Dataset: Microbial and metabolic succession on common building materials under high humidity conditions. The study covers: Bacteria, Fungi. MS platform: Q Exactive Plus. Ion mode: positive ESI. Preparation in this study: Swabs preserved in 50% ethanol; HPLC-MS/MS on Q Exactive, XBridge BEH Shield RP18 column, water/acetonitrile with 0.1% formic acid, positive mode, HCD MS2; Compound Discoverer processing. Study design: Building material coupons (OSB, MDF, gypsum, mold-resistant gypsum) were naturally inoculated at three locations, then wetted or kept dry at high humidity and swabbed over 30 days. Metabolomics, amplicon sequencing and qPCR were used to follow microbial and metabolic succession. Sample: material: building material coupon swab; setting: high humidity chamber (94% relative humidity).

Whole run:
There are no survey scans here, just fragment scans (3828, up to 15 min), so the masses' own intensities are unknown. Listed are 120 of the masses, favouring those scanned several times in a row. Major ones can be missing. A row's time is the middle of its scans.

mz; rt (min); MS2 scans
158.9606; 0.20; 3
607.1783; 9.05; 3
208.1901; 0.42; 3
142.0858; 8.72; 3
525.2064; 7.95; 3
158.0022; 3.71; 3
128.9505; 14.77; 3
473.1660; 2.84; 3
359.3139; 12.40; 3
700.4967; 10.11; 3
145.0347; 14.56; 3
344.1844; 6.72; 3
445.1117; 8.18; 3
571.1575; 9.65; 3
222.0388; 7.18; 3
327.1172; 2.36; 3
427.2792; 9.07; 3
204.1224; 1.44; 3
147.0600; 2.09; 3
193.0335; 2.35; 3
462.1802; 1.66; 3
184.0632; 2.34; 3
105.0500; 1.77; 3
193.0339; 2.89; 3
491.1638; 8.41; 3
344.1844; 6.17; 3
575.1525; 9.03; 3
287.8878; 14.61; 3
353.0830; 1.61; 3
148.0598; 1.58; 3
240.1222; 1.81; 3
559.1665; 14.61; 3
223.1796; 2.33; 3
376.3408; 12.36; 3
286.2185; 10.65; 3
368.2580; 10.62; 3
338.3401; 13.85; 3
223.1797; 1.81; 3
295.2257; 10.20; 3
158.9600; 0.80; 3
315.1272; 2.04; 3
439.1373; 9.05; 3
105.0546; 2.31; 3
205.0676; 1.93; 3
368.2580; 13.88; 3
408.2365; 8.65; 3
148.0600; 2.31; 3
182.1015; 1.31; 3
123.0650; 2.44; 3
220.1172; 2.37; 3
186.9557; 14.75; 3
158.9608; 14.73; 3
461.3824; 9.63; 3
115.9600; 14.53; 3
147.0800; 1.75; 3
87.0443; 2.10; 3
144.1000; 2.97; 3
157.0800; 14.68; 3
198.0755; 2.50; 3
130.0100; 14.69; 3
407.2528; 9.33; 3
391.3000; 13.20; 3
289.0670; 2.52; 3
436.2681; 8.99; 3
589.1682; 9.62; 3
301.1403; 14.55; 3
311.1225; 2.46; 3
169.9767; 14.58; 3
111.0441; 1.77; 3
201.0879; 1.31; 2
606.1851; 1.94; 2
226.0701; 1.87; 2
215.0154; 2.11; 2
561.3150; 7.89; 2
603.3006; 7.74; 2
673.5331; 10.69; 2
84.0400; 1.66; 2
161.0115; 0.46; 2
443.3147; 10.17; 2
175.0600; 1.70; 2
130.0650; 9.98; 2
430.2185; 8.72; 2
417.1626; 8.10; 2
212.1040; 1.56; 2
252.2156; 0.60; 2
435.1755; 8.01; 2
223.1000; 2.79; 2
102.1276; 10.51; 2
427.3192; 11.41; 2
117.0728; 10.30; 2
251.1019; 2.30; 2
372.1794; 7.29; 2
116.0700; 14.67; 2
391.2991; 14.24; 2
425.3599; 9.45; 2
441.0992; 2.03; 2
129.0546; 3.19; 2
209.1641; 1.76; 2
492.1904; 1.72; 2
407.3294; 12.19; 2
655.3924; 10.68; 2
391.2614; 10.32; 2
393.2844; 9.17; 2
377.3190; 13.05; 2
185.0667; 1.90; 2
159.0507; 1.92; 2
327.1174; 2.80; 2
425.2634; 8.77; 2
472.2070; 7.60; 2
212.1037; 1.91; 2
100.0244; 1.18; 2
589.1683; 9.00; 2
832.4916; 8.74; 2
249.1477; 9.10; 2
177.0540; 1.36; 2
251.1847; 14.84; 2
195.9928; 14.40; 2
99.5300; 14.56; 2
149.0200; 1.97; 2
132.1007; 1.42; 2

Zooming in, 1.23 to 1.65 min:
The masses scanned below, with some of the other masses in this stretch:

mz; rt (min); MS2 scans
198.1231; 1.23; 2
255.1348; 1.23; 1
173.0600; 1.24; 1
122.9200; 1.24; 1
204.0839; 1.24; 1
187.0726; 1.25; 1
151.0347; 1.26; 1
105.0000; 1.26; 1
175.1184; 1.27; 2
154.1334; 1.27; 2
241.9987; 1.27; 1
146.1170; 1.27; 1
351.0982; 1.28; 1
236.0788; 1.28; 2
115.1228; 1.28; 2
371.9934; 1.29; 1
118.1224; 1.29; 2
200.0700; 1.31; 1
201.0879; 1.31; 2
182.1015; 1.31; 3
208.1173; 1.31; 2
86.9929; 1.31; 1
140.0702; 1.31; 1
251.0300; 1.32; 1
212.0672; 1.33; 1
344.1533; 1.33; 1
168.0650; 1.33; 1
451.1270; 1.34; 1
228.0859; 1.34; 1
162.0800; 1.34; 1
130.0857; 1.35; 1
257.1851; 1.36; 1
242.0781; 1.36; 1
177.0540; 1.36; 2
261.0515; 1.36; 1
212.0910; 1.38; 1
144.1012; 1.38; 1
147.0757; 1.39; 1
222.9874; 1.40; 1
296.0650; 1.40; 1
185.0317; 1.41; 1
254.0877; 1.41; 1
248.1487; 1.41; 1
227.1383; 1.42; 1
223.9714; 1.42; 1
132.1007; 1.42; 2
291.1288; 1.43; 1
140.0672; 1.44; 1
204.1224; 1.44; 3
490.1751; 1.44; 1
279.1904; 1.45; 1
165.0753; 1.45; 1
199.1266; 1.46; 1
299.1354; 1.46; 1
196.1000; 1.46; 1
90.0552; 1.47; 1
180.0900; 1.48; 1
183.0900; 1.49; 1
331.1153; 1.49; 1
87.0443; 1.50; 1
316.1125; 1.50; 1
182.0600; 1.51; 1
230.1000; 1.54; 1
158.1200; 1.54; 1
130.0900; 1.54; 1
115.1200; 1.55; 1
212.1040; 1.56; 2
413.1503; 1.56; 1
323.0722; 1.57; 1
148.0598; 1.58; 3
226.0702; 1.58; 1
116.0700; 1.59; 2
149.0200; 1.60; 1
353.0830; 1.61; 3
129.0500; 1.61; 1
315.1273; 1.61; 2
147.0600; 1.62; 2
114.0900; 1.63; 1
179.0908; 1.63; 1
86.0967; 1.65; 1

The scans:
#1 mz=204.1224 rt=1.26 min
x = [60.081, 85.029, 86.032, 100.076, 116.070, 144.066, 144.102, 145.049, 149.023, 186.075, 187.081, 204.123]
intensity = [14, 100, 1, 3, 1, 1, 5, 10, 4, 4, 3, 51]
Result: Putatively Acetylcarnitine (C9H18NO4, [M]+): C[N+](C)(C)CC(CC(=O)O)OC(C)=O Shorthand CAR 2:0. Belongs to Lipids and lipid-like molecules / Fatty Acyls.
Peak assignments: 204.123 C9H18NO4+ (precursor); 145.049 C6H9O4+ (C3H9N lost); 144.102 C7H14NO2+ (C2H4O2 lost); 85.029 C4H5O2+ acylcarnitine marker; 60.081 C3H10N+ protonated trimethylamine

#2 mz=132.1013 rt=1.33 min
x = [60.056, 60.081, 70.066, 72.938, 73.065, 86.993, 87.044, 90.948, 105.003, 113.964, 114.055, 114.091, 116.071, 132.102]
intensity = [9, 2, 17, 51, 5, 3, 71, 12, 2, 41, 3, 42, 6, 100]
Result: Likely formula C6H13NO2 ([M+H]+, ion C6H14NO2+). (p = 0.98).
Structure candidates for C6H13NO2 [M+H]+, most likely first: 4-(ethylamino)butanoic acid, CCNCCCC(=O)O (15%); 4-(dimethylamino)butanoic acid, CN(C)CCCC(=O)O (6%); not listed (79%)
Peak assignments: 132.102 C6H14NO2+ (precursor); 116.071 C5H10NO2+ (CH4 lost); 114.091 C6H12NO+ (H2O lost); 87.044 C4H7O2+ (C2H7N lost); 73.065 C4H9O+ (C2H5NO lost); 70.066 C4H8N+ (C2H6O2 lost)

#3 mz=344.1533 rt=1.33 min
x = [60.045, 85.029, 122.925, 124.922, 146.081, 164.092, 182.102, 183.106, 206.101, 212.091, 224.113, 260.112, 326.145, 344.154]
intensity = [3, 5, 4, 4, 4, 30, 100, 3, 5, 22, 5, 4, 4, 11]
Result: Likely formula C12H25NO10 ([M+H]+, ion C12H26NO10+). (p = 0.74). Likely class: Fatty Acyls.
Structure candidates, most likely first: CC1OC(OC2OC(CO)C(O)C(O)C2O)C(O)C(O)C1O as [M+NH4]+ (8%); NC(CO)C(O)C(O)C(O)COC1OC(CO)C(O)C(O)C1O as [M+H]+ (5%); NCC(O)C(OC1OC(CO)C(O)C(O)C1O)C(O)C(O)CO as [M+H]+ (4%); NCC(O)C(O)C(O)C(O)COC1OC(CO)C(O)C(O)C1O as [M+H]+ (3%); not listed (80%)
Peak assignments: 344.154 C12H26NO10+ (precursor); 326.145 C12H24NO9+ (H2O lost); 260.112 C11H18NO6+; 224.113 C8H18NO6+; 212.091 C10H14NO4+; 206.101 C8H16NO5+; 182.102 C6H16NO5+; 164.092 C6H14NO4+; 85.029 C4H5O2+

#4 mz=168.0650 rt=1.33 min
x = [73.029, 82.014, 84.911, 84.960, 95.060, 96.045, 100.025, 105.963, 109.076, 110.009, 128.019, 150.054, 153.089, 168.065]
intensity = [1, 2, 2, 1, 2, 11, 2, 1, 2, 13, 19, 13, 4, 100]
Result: Best ion formula, uncertain: C8H10NO3+.

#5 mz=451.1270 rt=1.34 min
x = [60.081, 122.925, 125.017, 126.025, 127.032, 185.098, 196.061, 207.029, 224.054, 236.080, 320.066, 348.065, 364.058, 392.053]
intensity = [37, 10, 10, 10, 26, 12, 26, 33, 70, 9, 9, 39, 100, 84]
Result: Low-mass fragments fit 60.081 C3H10N+. Ranked ion formulas (unconfirmed): C19H23N4O7S+ 0.35. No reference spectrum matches.

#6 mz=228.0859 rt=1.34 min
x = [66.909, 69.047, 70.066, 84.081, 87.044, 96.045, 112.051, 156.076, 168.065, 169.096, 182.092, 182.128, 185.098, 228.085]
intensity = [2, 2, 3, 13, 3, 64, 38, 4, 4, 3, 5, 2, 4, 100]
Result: Best ion formula, uncertain: C10H14NO5+. (p = 0.65).
Structure candidates for C10H13NO5 [M+H]+, most likely first: O=c1ccn(C2OC(CO)C(O)C2O)cc1 (10%); not listed (90%)
Peak assignments: 228.085 C10H14NO5+ (precursor); 168.065 C8H10NO3+ (C2H4O2 lost); 96.045 C5H6NO+; 87.044 C4H7O2+; 84.081 C5H10N+; 70.066 C4H8N+

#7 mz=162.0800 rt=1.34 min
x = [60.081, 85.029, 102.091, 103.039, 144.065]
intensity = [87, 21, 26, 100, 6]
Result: Low-mass fragments fit 60.081 C3H10N+. Formula: undetermined. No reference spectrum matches.

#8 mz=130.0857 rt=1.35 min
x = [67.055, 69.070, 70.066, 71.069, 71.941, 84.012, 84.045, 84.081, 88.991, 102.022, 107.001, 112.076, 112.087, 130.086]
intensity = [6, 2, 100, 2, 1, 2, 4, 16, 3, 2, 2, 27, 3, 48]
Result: Ion formula C6H12NO2+; adduct and structure open. (p = 1.00).
Peak assignments: 130.086 C6H12NO2+ (precursor); 112.076 C6H10NO+ (H2O lost); 84.081 C5H10N+ (CH2O2 lost); 84.045 C4H6NO+ (C2H6O lost); 70.066 C4H8N+ (C2H4O2 lost); 67.055 C5H7+ (CH5NO2 lost)

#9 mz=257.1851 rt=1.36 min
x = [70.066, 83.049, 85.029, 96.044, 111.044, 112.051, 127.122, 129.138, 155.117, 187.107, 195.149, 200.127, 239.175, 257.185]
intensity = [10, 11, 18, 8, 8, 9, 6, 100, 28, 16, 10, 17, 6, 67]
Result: Likely formula C13H24N2O3 ([M+H]+, ion C13H25N2O3+). (p = 0.92).
Peak assignments: 257.185 C13H25N2O3+ (precursor); 239.175 C13H23N2O2+ (H2O lost); 200.127 C10H18NO3+ (C3H7N lost); 195.149 C11H19N2O+ (C2H6O2 lost); 187.107 C8H15N2O3+ (C5H10 lost); 155.117 C8H15N2O+; 129.138 C7H17N2+; 127.122 C7H15N2+; 111.044 C6H7O2+; 96.044 C5H6NO+; 85.029 C4H5O2+; 83.049 C5H7O+; 70.066 C4H8N+

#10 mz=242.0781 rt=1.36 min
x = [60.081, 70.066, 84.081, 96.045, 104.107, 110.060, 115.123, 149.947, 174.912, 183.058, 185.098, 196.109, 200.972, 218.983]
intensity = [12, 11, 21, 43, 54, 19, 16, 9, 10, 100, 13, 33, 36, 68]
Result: Best ion formula, uncertain: C9H17KNO4+. This ion alone may not settle the call.

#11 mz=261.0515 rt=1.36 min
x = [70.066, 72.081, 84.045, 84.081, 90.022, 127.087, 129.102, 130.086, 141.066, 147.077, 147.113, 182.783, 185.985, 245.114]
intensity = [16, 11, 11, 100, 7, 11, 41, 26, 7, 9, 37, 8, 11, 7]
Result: Formula: undetermined. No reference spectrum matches.

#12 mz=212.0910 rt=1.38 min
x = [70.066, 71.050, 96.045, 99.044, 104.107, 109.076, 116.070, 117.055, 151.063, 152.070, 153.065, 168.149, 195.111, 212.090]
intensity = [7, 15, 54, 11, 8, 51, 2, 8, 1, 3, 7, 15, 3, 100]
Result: Ion formula C10H14NO4+; adduct and structure open. (p = 0.94).
Structure candidates for C10H13NO4 [M+H]+, most likely first: O=Cc1cccn1C1CC(O)C(CO)O1 (21%); 1-[4-hydroxy-5-(hydroxymethyl)oxolan-2-yl]pyridin-4-one, O=c1ccn(C2CC(O)C(CO)O2)cc1 (4%); not listed (75%)
Peak assignments: 212.090 C10H14NO4+ (precursor); 117.055 C5H9O3+ (C5H5NO lost); 99.044 C5H7O2+; 96.045 C5H6NO+; 71.050 C4H7O+; 70.066 C4H8N+

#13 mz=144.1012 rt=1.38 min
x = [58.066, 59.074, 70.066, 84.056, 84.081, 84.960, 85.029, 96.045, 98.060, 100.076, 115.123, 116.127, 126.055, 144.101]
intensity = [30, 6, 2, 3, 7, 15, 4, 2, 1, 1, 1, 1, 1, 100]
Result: Ion formula C7H14NO2+; adduct and structure open. This scan alone may not settle the call. (p = 0.95).
Peak assignments: 144.101 C7H14NO2+ (precursor); 98.060 C5H8NO+ (C2H6O lost); 96.045 C5H6NO+; 85.029 C4H5O2+ (C3H9N lost); 84.081 C5H10N+ (C2H4O2 lost); 70.066 C4H8N+ (C3H6O2 lost); 58.066 C3H8N+ (C4H6O2 lost)

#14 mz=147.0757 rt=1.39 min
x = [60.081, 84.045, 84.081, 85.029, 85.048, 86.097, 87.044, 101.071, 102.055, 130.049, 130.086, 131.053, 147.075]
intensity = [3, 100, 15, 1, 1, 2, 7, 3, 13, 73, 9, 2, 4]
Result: Glutamine, C5H10N2O3, [M+H]+, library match (level 2). SMILES NC(=O)CCC(N)C(=O)O. Belongs to Carboxylic acids and derivatives.
Peak assignments: 147.075 C5H11N2O3+ (precursor); 130.049 C5H8NO3+ (NH3 lost); 102.055 C4H8NO2+ (CH3NO lost); 101.071 C4H9N2O+ (CH2O2 lost); 85.029 C4H5O2+ (CH6N2O lost); 84.045 C4H6NO+ (CH5NO2 lost)

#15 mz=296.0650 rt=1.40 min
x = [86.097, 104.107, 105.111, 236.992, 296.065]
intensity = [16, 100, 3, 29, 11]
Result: [M+K]+ of C8H20NO6P, probably Glycero-3-phosphocholine, C[N+](C)(C)CCOP(=O)([O-])OCC(O)CO. (p = 0.87). Likely class: Glycerophospholipids.
Structure candidates for C8H20NO6P [M+K]+, most likely first: Glycero-3-phosphocholine, C[N+](C)(C)CCOP(=O)([O-])OCC(O)CO (87%); not listed (13%)
Peak assignments: 296.065 C8H20KNO6P+ (precursor); 236.992 C5H11KO6P+ (C3H9N lost); 104.107 C5H14NO+ choline; 86.097 C5H12N+

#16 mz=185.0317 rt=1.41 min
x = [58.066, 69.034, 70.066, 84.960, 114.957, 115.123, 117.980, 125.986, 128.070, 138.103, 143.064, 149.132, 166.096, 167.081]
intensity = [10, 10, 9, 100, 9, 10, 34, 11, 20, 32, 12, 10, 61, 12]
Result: Elutes with scan 14, and together they fit one molecule, C5H10N2O3, as [M+H]+ there and [M+K]+ here. So this ion is probably C5H10KN2O3+.

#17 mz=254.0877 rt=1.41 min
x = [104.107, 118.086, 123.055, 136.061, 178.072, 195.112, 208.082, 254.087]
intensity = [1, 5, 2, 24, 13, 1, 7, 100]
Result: Ion formula C9H12N5O4+; adduct and structure open. (p = 1.00). Likely class: Imidazopyrimidines.
Peak assignments: 254.087 C9H12N5O4+ (precursor); 208.082 C8H10N5O2+ (CH2O2 lost); 178.072 C7H8N5O+ (C2H4O3 lost); 123.055 C6H7N2O+

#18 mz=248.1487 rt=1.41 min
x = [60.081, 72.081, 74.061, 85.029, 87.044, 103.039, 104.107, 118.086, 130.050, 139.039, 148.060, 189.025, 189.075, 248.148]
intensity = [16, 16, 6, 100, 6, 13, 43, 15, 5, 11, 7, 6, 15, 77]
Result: acylcarnitine; CAR 4:0;O; C11H21NO5; [M+H]+.
Peak assignments: 248.148 C11H22NO5+ (precursor); 189.075 C8H13O5+ (C3H9N lost); 148.060 C5H10NO4+; 130.050 C5H8NO3+; 118.086 C5H12NO2+; 104.107 C5H14NO+; 103.039 C4H7O3+; 87.044 C4H7O2+; 85.029 C4H5O2+; 74.061 C3H8NO+; 72.081 C4H10N+; 60.081 C3H10N+

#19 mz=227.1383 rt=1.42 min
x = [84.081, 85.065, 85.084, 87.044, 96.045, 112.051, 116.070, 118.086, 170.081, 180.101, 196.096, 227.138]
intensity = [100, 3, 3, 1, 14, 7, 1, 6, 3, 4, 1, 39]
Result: Likely formula C11H18N2O3 ([M+H]+, ion C11H19N2O3+). (p = 0.74). Likely class: Carboxylic acids and derivatives.
Structure candidates for C11H18N2O3 [M+H]+, most likely first: CC1(O)CC(NN2CCCCC2)=C(O)C1=O (12%); not listed (88%)
Peak assignments: 227.138 C11H19N2O3+ (precursor); 118.086 C5H12NO2+; 96.045 C5H6NO+; 84.081 C5H10N+

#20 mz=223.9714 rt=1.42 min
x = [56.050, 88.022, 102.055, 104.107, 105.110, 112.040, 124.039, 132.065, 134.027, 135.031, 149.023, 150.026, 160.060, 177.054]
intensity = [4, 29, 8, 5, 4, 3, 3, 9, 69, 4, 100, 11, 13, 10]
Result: Formula: undetermined. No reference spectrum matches.

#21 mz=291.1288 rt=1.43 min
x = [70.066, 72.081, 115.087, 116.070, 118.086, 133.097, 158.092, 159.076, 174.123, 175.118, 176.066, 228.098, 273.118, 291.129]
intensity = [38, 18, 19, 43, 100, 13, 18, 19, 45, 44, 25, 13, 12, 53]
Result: [M+H]+ of C10H18N4O6; best candidate, uncertain: Argininosuccinic acid, N=C(NCCCC(N)C(=O)O)NC(CC(=O)O)C(=O)O. (p = 0.55). Likely class: Carboxylic acids and derivatives.
Structure candidates for C10H18N4O6 [M+H]+, most likely first: Argininosuccinic acid, N=C(NCCCC(N)C(=O)O)NC(CC(=O)O)C(=O)O (55%); N=C(N)N(CCCC(N)C(=O)O)C(CC(=O)O)C(=O)O (3%); not listed (42%)
Peak assignments: 291.129 C10H19N4O6+ (precursor); 228.098 C9H14N3O4+ (CH5NO2 lost); 176.066 C5H10N3O4+; 175.118 C6H15N4O2+; 174.123 C7H16N3O2+; 159.076 C6H11N2O3+; 158.092 C6H12N3O2+; 133.097 C5H13N2O2+; 118.086 C5H12NO2+; 116.070 C5H10NO2+; 115.087 C5H11N2O+; 72.081 C4H10N+; 70.066 C4H8N+

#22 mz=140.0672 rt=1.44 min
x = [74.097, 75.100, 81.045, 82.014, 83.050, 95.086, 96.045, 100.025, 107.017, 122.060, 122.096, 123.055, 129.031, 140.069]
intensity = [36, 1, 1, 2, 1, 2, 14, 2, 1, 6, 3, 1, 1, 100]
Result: Best ion formula, uncertain: C5H11NNaO2+. This ion alone may not settle the call.

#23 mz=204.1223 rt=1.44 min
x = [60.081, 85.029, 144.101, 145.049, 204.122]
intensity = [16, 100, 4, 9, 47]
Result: Ion formula C9H18NO4+; adduct and structure open. (p = 1.00). Likely class: Carboxylic acids and derivatives.
Peak assignments: 204.122 C9H18NO4+ (precursor); 145.049 C6H9O4+ (C3H9N lost); 85.029 C4H5O2+; 60.081 C3H10N+

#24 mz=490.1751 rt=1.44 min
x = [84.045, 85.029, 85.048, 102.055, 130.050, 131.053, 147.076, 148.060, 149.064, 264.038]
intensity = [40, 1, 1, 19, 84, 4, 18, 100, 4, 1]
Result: Probably not a sample metabolite as such: magnesium adduct ion, MgC17H30N4O11+. (p = 0.56)

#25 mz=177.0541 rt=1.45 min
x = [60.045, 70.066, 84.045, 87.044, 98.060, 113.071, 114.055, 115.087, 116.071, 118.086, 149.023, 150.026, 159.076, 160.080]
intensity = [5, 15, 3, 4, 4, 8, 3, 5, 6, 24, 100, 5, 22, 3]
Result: Neutral losses: C2H4 to 149.023. Low-mass fragments fit 116.071 C5H10NO2+, 113.071 C5H9N2O+, 70.066 C4H8N+. Commonly read as 70.066 (proline immonium), though other structures fit. Formula: undetermined. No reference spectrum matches.

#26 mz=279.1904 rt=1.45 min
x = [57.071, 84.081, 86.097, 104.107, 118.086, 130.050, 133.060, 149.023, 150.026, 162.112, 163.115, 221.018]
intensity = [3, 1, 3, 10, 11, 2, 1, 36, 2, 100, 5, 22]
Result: Best ion formula, uncertain: C12H27N2O5+. (p = 0.78).
Peak assignments: 162.112 C7H16NO3+; 118.086 C5H12NO2+; 104.107 C5H14NO+

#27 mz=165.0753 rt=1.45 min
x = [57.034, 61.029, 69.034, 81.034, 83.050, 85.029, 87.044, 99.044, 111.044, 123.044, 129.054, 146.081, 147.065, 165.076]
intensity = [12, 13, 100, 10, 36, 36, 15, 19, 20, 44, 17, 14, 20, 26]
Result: Ion formula C6H13O5+; adduct and structure open. (p = 1.00). Likely class: Organooxygen compounds.
Peak assignments: 165.076 C6H13O5+ (precursor); 147.065 C6H11O4+ (H2O lost); 129.054 C6H9O3+ (2 H2O lost); 111.044 C6H7O2+ (3 H2O lost); 99.044 C5H7O2+; 87.044 C4H7O2+ (C2H6O3 lost); 85.029 C4H5O2+; 83.050 C5H7O+; 81.034 C5H5O+; 69.034 C4H5O+; 61.029 C2H5O2+; 57.034 C3H5O+

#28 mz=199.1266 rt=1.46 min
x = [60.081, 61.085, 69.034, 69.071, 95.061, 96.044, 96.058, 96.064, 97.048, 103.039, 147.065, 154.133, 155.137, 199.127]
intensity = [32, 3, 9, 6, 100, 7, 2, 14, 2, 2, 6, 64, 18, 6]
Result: [M+H]+ of C9H15N3O2; best candidate, uncertain: Hercynine, C[N+](C)(C)C(Cc1cnc[nH]1)C(=O)[O-]. The selected precursor is its M+1 isotope peak. (p = 0.70)

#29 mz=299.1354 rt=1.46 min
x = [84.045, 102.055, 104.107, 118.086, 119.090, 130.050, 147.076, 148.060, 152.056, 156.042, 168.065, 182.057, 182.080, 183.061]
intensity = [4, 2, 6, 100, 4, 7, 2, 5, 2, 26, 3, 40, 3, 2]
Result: Best ion formula, uncertain: C10H24N2O6P+. This ion alone may not settle the call. (p = 0.60).
Peak assignments: 182.057 C5H13NO4P+; 156.042 C3H11NO4P+; 130.050 C5H8NO3+; 118.086 C5H12NO2+; 104.107 C5H14NO+; 84.045 C4H6NO+

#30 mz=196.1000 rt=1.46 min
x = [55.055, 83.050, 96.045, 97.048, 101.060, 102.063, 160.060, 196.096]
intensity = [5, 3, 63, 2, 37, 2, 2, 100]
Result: Ranked ion formulas (unconfirmed): C7H18NO3S+ 0.47. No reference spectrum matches.

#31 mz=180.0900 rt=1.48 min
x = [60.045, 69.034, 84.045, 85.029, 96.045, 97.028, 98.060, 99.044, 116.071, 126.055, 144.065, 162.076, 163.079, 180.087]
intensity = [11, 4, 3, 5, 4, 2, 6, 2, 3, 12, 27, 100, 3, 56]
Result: Low-mass fragments fit 126.055 C6H8NO2+, 60.045 C2H6NO+. Formula: undetermined. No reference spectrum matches.

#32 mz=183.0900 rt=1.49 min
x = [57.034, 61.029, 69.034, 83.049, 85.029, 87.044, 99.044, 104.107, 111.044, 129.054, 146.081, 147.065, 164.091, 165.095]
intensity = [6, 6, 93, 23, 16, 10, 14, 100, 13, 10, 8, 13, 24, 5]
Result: Low-mass fragments fit 111.044 C6H7O2+, 104.107 C5H14NO+, 61.029 C2H5O2+. Commonly read as 104.107 (choline), though other structures fit. Formula: undetermined. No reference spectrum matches.

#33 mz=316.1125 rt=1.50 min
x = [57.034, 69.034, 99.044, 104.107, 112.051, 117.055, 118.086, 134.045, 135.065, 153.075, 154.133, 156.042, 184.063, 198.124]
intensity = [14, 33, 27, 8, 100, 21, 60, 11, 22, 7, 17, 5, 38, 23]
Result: Ranked ion formulas (unconfirmed): C12H18N3O7+ 0.84. Top candidate: [M+H]+ of C12H17N3O7. Under C12H18N3O7+: peaks explained: 198.124 C9H16N3O2+, 154.133 C8H16N3+, 153.075 C5H13O5+, 135.065 C5H11O4+, 134.045 C4H8NO4+, 118.086 C5H12NO2+, 117.055 C5H9O3+, 112.051 C4H6N3O+, 104.107 C5H14NO+, 99.044 C5H7O2+, 69.034 C4H5O+, 57.034 C3H5O+. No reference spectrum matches.

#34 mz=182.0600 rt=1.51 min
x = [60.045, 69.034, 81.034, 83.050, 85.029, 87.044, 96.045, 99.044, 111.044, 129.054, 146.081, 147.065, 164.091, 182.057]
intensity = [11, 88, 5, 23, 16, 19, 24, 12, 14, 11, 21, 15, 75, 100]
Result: Low-mass fragments fit 87.044 C4H7O2+, 81.034 C5H5O+, 60.045 C2H6NO+. Formula: undetermined. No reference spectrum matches.

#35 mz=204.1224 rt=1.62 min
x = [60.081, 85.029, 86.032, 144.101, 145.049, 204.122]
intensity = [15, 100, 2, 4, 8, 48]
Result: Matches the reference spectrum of Acetylcarnitine. Formula C9H18NO4, ion [M]+, structure CC(=O)OC(CC(=O)O)C[N+](C)(C)C. Compound class: Lipids and lipid-like molecules / Fatty Acyls.
Peak assignments: 204.122 C9H18NO4+ (precursor); 145.049 C6H9O4+ (C3H9N lost); 144.101 C7H14NO2+ (C2H4O2 lost); 85.029 C4H5O2+ acylcarnitine marker; 60.081 C3H10N+ protonated trimethylamine

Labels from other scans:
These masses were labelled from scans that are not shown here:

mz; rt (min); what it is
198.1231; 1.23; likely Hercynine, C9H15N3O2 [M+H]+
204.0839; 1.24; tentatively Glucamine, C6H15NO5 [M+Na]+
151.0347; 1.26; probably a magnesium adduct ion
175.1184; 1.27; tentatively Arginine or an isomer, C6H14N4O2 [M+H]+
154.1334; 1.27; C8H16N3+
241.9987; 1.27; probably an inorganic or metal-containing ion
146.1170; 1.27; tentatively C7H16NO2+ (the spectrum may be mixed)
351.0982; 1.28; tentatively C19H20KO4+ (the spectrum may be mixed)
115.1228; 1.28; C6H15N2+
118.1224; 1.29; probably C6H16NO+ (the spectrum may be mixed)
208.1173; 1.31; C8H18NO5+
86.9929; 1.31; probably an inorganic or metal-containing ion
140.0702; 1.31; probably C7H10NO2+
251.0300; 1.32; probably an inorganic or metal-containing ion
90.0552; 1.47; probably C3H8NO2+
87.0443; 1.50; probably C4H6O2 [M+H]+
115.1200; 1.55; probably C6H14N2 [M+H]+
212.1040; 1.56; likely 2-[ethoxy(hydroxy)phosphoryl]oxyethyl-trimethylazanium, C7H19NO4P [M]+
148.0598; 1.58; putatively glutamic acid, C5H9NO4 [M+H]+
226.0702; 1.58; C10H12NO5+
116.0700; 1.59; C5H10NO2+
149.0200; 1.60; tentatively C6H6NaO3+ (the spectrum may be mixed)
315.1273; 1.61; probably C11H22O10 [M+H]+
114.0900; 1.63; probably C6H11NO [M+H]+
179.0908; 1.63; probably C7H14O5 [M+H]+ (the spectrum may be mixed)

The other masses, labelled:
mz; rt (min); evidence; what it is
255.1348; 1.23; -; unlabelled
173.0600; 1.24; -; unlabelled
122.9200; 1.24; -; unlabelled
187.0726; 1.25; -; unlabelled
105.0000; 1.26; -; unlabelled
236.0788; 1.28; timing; probably [M+K]+ of the molecule that gives 198.1231 (likely Hercynine)
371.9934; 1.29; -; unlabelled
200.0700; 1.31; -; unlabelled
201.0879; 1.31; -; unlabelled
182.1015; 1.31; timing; probably [M+H]+ of the molecule that gives 204.0839 (tentatively Glucamine)
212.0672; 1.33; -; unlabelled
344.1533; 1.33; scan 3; probably C12H25NO10 [M+H]+
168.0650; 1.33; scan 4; tentatively C8H10NO3+
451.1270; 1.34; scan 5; unlabelled
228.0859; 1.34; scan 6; tentatively C10H14NO5+
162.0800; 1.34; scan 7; unlabelled
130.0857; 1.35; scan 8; C6H12NO2+
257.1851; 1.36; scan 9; probably C13H24N2O3 [M+H]+
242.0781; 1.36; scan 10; tentatively C9H17KNO4+
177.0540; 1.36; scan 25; unlabelled
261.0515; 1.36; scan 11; unlabelled
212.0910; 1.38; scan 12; C10H14NO4+
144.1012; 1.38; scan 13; probably C7H14NO2+
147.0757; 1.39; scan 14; putatively Glutamine, C5H10N2O3 [M+H]+
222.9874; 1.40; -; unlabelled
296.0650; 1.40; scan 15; likely Glycero-3-phosphocholine, C8H20NO6P [M+K]+
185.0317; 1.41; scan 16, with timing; probably [M+K]+ of the molecule that gives 147.0757 (putatively Glutamine)
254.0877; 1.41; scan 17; C9H12N5O4+
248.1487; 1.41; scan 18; CAR 4:0;O, C11H21NO5 [M+H]+
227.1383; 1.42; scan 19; probably C11H18N2O3 [M+H]+
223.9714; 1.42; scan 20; unlabelled
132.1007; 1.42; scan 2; probably C6H13NO2 [M+H]+
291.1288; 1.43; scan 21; tentatively Argininosuccinic acid, C10H18N4O6 [M+H]+
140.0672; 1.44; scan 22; tentatively C5H11NNaO2+
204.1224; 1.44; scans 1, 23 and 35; putatively Acetylcarnitine, C9H18NO4 [M]+
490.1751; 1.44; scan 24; probably a magnesium adduct ion
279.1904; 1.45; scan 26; tentatively C12H27N2O5+
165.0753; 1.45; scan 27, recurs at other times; C6H13O5+ (perhaps background, or a peak's tail)
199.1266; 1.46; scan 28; perhaps an isotope peak of C9H16N3O2+
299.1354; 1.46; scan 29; tentatively C10H24N2O6P+
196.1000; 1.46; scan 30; unlabelled
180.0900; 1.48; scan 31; unlabelled
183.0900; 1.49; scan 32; unlabelled
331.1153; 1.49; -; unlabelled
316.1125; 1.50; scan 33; unlabelled
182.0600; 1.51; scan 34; unlabelled
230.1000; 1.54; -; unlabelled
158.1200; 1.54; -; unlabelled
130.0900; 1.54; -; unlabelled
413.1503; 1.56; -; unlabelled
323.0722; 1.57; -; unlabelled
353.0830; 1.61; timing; probably [M+K]+ of the molecule that gives 315.1273 (C11H22O10)
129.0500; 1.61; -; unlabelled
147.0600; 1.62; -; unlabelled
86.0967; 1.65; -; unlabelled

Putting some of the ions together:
- At 1.23 min, 2 masses probably come from one molecule, likely Hercynine (C9H15N3O2): 198.1231 [M+H]+ and 236.0788 [M+K]+.
- At 1.24 min, 2 masses probably come from one molecule, tentatively Glucamine (C6H15NO5): 204.0839 [M+Na]+ and 182.1015 [M+H]+.
- At 1.39 min, 2 masses probably come from one molecule, putatively Glutamine (C5H10N2O3): 147.0757 [M+H]+ and 185.0317 [M+K]+.
- At 1.61 min, 2 masses probably come from one molecule, C11H22O10: 315.1273 [M+H]+ and 353.0830 [M+K]+.